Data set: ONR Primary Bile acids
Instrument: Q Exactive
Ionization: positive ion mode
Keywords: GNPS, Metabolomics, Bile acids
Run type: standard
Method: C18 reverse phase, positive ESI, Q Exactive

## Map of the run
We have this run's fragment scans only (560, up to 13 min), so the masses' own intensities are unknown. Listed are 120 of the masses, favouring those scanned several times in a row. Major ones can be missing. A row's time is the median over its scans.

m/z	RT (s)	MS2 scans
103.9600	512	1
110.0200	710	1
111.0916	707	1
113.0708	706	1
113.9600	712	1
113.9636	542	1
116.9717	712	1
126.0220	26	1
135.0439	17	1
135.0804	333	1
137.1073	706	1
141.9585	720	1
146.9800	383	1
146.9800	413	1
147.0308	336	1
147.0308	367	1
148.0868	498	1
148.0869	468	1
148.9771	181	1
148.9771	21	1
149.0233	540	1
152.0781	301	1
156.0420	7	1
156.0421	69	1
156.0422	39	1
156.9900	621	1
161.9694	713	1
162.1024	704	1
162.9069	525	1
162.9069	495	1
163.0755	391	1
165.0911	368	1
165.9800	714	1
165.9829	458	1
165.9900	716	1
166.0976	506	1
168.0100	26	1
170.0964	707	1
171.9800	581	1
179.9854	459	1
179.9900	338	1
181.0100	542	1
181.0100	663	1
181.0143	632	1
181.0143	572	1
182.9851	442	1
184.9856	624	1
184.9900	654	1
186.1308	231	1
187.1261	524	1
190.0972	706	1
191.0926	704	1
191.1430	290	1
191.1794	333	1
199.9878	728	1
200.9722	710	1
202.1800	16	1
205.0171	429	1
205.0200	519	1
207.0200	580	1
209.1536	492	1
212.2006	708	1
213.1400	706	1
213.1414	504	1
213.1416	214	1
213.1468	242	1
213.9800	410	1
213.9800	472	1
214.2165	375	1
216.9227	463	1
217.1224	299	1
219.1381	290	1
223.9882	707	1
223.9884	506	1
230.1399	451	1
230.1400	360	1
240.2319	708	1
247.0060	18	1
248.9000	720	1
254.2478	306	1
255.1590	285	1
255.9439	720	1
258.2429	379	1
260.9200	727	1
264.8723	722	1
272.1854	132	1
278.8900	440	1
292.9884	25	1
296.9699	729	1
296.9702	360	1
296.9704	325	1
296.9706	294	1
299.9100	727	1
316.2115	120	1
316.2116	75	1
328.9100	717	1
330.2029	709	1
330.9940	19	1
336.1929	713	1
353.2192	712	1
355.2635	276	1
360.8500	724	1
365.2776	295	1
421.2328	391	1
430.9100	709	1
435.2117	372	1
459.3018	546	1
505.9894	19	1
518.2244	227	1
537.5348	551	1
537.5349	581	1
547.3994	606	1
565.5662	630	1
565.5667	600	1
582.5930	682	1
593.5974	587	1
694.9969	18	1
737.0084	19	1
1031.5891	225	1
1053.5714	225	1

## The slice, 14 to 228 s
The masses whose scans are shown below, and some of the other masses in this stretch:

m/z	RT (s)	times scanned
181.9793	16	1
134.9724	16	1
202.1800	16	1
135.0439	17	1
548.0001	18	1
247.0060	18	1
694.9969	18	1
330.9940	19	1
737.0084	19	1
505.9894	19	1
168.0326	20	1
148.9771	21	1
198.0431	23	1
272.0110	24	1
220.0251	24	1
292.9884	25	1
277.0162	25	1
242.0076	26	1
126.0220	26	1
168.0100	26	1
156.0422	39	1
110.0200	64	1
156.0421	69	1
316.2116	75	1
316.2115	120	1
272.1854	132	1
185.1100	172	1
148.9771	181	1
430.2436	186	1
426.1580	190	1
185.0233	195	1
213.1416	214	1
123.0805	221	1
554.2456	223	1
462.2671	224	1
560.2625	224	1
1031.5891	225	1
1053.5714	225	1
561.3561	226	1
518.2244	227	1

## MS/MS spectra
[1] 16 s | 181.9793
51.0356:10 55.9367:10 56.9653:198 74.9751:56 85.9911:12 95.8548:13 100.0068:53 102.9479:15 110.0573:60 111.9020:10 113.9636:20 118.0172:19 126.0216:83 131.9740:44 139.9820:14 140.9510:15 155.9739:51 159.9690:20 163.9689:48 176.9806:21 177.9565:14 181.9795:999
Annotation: Likely inorganic or metal-containing ion. Estimated probability 0.65.

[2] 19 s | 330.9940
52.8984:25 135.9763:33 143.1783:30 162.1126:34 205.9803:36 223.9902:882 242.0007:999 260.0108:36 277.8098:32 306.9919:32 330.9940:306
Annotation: Ranked ion formulas (unconfirmed): C15H8ClN2O3S+, score 0.12.

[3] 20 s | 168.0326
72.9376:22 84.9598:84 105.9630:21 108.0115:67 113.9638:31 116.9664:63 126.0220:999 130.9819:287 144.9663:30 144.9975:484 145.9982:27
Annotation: Tentatively N-Acetyltaurine, CC(=O)NCCS(=O)(=O)O (C4H9NO4S, [M+H]+). Estimated probability 0.56.
Peaks:
126.0220 C2H8NO3S+
108.0115 C2H6NO2S+
Candidates for C4H9NO4S [M+H]+, with the chance of each:
N-Acetyltaurine, CC(=O)NCCS(=O)(=O)O (0.56)
something else (0.44)

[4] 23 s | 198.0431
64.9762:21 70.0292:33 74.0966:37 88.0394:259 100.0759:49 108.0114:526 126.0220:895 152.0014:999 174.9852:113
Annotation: Likely formula C5H11NO5S ([M+H]+, ion C5H12NO5S+). Estimated probability 0.98.
Peaks:
152.0014 C3H6NO4S+
126.0220 C2H8NO3S+
108.0114 C2H6NO2S+
100.0759 C5H10NO+
88.0394 C3H6NO2+
Candidates for C5H11NO5S [M+H]+, with the chance of each:
CCOC(=O)NCCS(=O)(=O)O (in silico) (0.17)
something else (0.83)

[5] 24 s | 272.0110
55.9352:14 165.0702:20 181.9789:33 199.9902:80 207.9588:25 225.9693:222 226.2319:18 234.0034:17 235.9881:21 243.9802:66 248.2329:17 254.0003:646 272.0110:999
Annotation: Neutral losses: H2O to 254.0003, C2H4 to 243.9802, C2H6O to 225.9693. Ranked ion formulas (unconfirmed): C14H7ClNO3+, score 0.63. The first would be C14H6ClNO3 as [M+H]+.

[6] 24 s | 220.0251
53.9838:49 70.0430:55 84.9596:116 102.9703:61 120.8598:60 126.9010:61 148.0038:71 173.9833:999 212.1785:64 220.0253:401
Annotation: Appears at about the same time as scan 4, and the two masses fit one molecule, C5H11NO5S, as [M+H]+ there and [M+Na]+ here. That would make the ion C5H11NNaO5S+.
Peaks:
220.0253 C5H11NNaO5S+ precursor
173.9833 C3H5NNaO4S+
148.0038 C2H7NNaO3S+
Candidates for C5H11NO5S [M+Na]+, with the chance of each:
O=C(CCO)NCCS(=O)(=O)O (in silico) (0.07)
Tauropine, CC(NCCS(=O)(=O)O)C(=O)O (0.06)
COCC(=O)NCCS(=O)(=O)O (in silico) (0.03)
something else (0.84)

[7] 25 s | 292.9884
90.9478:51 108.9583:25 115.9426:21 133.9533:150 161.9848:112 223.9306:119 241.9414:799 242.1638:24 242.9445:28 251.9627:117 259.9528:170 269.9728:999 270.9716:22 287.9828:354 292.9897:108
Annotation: Likely inorganic or metal-containing ion. Estimated probability 0.80.

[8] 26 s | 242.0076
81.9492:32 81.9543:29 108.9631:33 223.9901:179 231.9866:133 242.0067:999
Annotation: Appears at about the same time as scan 4, and the two masses fit one molecule, C5H11NO5S, as [M+H]+ there and [M+2Na-H]+ here. From this scan alone: Likely inorganic or metal-containing ion. Estimated probability 0.65.

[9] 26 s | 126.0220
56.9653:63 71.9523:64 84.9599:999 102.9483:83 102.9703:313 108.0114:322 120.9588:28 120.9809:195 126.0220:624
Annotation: Composition C2H8NO3S+; not identified further. Possibly formed in the source. Some main peaks are unassigned, so the spectrum may be mixed.

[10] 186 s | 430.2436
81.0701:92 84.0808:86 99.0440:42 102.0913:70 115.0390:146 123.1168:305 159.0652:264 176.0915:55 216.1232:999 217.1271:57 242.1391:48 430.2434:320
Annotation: Composition C21H36NO8+; not identified further. Estimated probability 0.99.
Peaks:
430.2434 C21H36NO8+ precursor
242.1391 C12H20NO4+
216.1232 C10H18NO4+
176.0915 C7H14NO4+
159.0652 C7H11O4+
123.1168 C9H15+
115.0390 C5H7O3+
102.0913 C5H12NO+
99.0440 C5H7O2+
84.0808 C5H10N+
81.0701 C6H9+

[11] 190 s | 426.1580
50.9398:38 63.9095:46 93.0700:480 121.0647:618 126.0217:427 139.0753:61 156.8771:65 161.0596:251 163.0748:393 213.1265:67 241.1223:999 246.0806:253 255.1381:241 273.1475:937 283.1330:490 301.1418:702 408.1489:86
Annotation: Composition C20H28NO7S+; not identified further. Estimated probability 0.98.
Peaks:
408.1489 C20H26NO6S+
283.1330 C18H19O3+
273.1475 C17H21O3+
255.1381 C17H19O2+
246.0806 C10H16NO4S+
241.1223 C16H17O2+
213.1265 C15H17O+
163.0748 C10H11O2+
161.0596 C10H9O2+
139.0753 C8H11O2+
126.0217 C2H8NO3S+
121.0647 C8H9O+
93.0700 C7H9+

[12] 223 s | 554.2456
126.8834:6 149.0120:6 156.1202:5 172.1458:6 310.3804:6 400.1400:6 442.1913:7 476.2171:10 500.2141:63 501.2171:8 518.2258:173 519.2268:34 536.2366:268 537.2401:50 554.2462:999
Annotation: Neutral losses: H2O to 536.2366, 2 H2O to 518.2258, 3 H2O to 500.2141.

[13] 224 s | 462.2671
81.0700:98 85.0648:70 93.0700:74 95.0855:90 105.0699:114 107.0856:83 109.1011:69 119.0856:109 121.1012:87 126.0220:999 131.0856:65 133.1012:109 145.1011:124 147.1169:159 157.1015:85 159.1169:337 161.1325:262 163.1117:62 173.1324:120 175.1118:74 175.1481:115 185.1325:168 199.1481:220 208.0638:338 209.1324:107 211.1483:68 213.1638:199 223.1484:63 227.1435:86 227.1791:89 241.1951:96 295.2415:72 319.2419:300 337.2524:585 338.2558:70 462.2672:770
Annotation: Tentative composition C26H40NO4S+. Possibly formed in the source. Estimated probability 0.64.
Peaks:
462.2672 C26H40NO4S+ precursor
337.2524 C24H33O+
319.2419 C24H31+
295.2415 C22H31+
241.1951 C18H25+
227.1791 C17H23+
227.1435 C16H19O+
223.1484 C17H19+
213.1638 C16H21+
211.1483 C16H19+
209.1324 C16H17+
208.0638 C7H14NO4S+
199.1481 C15H19+
185.1325 C14H17+
175.1481 C13H19+
175.1118 C12H15O+
173.1324 C13H17+
163.1117 C11H15O+
161.1325 C12H17+
159.1169 C12H15+
157.1015 C12H13+
147.1169 C11H15+
145.1011 C11H13+
133.1012 C10H13+
131.0856 C10H11+
126.0220 C2H8NO3S+
121.1012 C9H13+
119.0856 C9H11+
109.1011 C8H13+
107.0856 C8H11+
105.0699 C8H9+
95.0855 C7H11+
93.0700 C7H9+
85.0648 C5H9O+
81.0700 C6H9+

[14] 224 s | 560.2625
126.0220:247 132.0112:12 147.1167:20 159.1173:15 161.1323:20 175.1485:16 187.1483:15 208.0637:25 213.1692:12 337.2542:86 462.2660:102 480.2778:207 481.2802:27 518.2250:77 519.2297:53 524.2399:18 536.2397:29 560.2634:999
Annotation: No confident match or formula.

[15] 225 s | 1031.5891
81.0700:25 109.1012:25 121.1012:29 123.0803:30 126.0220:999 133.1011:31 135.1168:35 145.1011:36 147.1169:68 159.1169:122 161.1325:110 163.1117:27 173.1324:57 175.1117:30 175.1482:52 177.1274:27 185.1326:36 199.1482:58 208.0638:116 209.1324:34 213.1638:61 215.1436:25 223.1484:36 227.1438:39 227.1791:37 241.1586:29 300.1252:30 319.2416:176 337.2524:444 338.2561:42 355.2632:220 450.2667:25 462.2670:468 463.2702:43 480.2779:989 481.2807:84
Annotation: Composition C52H91N2O14S2+; not identified further. Estimated probability 1.00. Class: Steroids and steroid derivatives.
Peaks:
480.2779 C26H42NO5S+
462.2670 C26H40NO4S+
355.2632 C24H35O2+
213.1638 C16H21+
208.0638 C7H14NO4S+
199.1482 C15H19+
175.1482 C13H19+
173.1324 C13H17+
161.1325 C12H17+
159.1169 C12H15+
147.1169 C11H15+
126.0220 C2H8NO3S+

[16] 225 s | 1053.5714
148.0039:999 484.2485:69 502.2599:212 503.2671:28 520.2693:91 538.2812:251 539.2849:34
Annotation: Composition C52H90N2NaO14S2+; not identified further. Estimated probability 1.00. Class: Steroids and steroid derivatives.
Candidates for C26H45NO7S [2M+Na]+, with the chance of each:
taurohyocholic acid, CC(CCC(=O)NCCS(=O)(=O)O)C1CCC2C3C(O)C(O)C4CC(O)CCC4(C)C3CCC12C (0.13)
Taurocholic acid, CC(CCC(=O)NCCS(=O)(=O)O)C1CCC2C3C(O)CC4CC(O)CCC4(C)C3CC(O)C12C (0.07)
something else (0.80)

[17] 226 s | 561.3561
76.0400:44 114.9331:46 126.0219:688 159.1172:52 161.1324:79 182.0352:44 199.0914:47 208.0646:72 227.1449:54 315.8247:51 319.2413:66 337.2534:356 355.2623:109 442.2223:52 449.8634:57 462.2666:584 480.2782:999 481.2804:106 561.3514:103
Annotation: Tentative composition C28H53N2O7S+. Estimated probability 0.68.
Peaks:
561.3514 C28H53N2O7S+ precursor
480.2782 C26H42NO5S+
462.2666 C26H40NO4S+
337.2534 C16H37N2O3S+
319.2413 C16H35N2O2S+
208.0646 C7H14NO4S+
161.1324 C12H17+
159.1172 C12H15+
126.0219 C2H8NO3S+
76.0400 C2H6NO2+
Candidates for C28H49NO7S [M+NH4]+, with the chance of each:
CCC1C(O)C2C3CCC(C(C)CCC(=O)NCCS(=O)(=O)O)C3(C)CC(O)C2C2(C)CCC(O)CC12 (0.10)
COC1(OC)CCC2(C)C(CC(O)C3C2CCC2(C)C(C(C)CCC(=O)NCCS(=O)(=O)O)CCC32)C1 (in silico) (0.06)
something else (0.84)

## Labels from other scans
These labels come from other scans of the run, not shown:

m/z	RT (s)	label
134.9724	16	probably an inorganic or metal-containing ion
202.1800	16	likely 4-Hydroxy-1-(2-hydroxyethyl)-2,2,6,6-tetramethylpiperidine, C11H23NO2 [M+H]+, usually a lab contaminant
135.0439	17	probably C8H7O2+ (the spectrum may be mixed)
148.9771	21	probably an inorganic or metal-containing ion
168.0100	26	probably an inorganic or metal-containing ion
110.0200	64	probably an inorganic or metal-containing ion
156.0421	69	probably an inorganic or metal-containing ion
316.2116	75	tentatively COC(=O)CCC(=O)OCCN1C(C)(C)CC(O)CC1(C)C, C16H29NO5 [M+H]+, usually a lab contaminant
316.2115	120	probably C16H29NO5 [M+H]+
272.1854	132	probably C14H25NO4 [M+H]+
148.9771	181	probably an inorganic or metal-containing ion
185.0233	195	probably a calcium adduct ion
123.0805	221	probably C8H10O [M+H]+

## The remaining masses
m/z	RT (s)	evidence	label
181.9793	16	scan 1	probably an inorganic or metal-containing ion
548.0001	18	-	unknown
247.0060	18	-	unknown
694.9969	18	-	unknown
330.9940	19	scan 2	unknown
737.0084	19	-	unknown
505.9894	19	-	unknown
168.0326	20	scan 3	tentatively N-Acetyltaurine, C4H9NO4S [M+H]+
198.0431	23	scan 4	probably C5H11NO5S [M+H]+
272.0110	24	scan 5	unknown
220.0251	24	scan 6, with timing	probably [M+Na]+ of the molecule that gives 198.0431 (C5H11NO5S)
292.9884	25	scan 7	probably an inorganic or metal-containing ion
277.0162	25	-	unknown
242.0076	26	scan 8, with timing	probably [M+2Na-H]+ of the molecule that gives 198.0431 (C5H11NO5S)
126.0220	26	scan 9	probably C2H8NO3S+ (the spectrum may be mixed)
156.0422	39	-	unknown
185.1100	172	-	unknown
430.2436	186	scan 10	C21H36NO8+
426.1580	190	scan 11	C20H28NO7S+
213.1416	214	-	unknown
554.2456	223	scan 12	unknown
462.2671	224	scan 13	tentatively C26H40NO4S+
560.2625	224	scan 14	unknown
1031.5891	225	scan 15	C52H91N2O14S2+
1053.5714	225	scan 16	C52H90N2NaO14S2+
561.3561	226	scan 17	tentatively C28H53N2O7S+
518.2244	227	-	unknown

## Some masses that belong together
- At 23 s, 3 masses probably come from one molecule, C5H11NO5S: 198.0431 [M+H]+, 220.0251 [M+Na]+ and 242.0076 [M+2Na-H]+.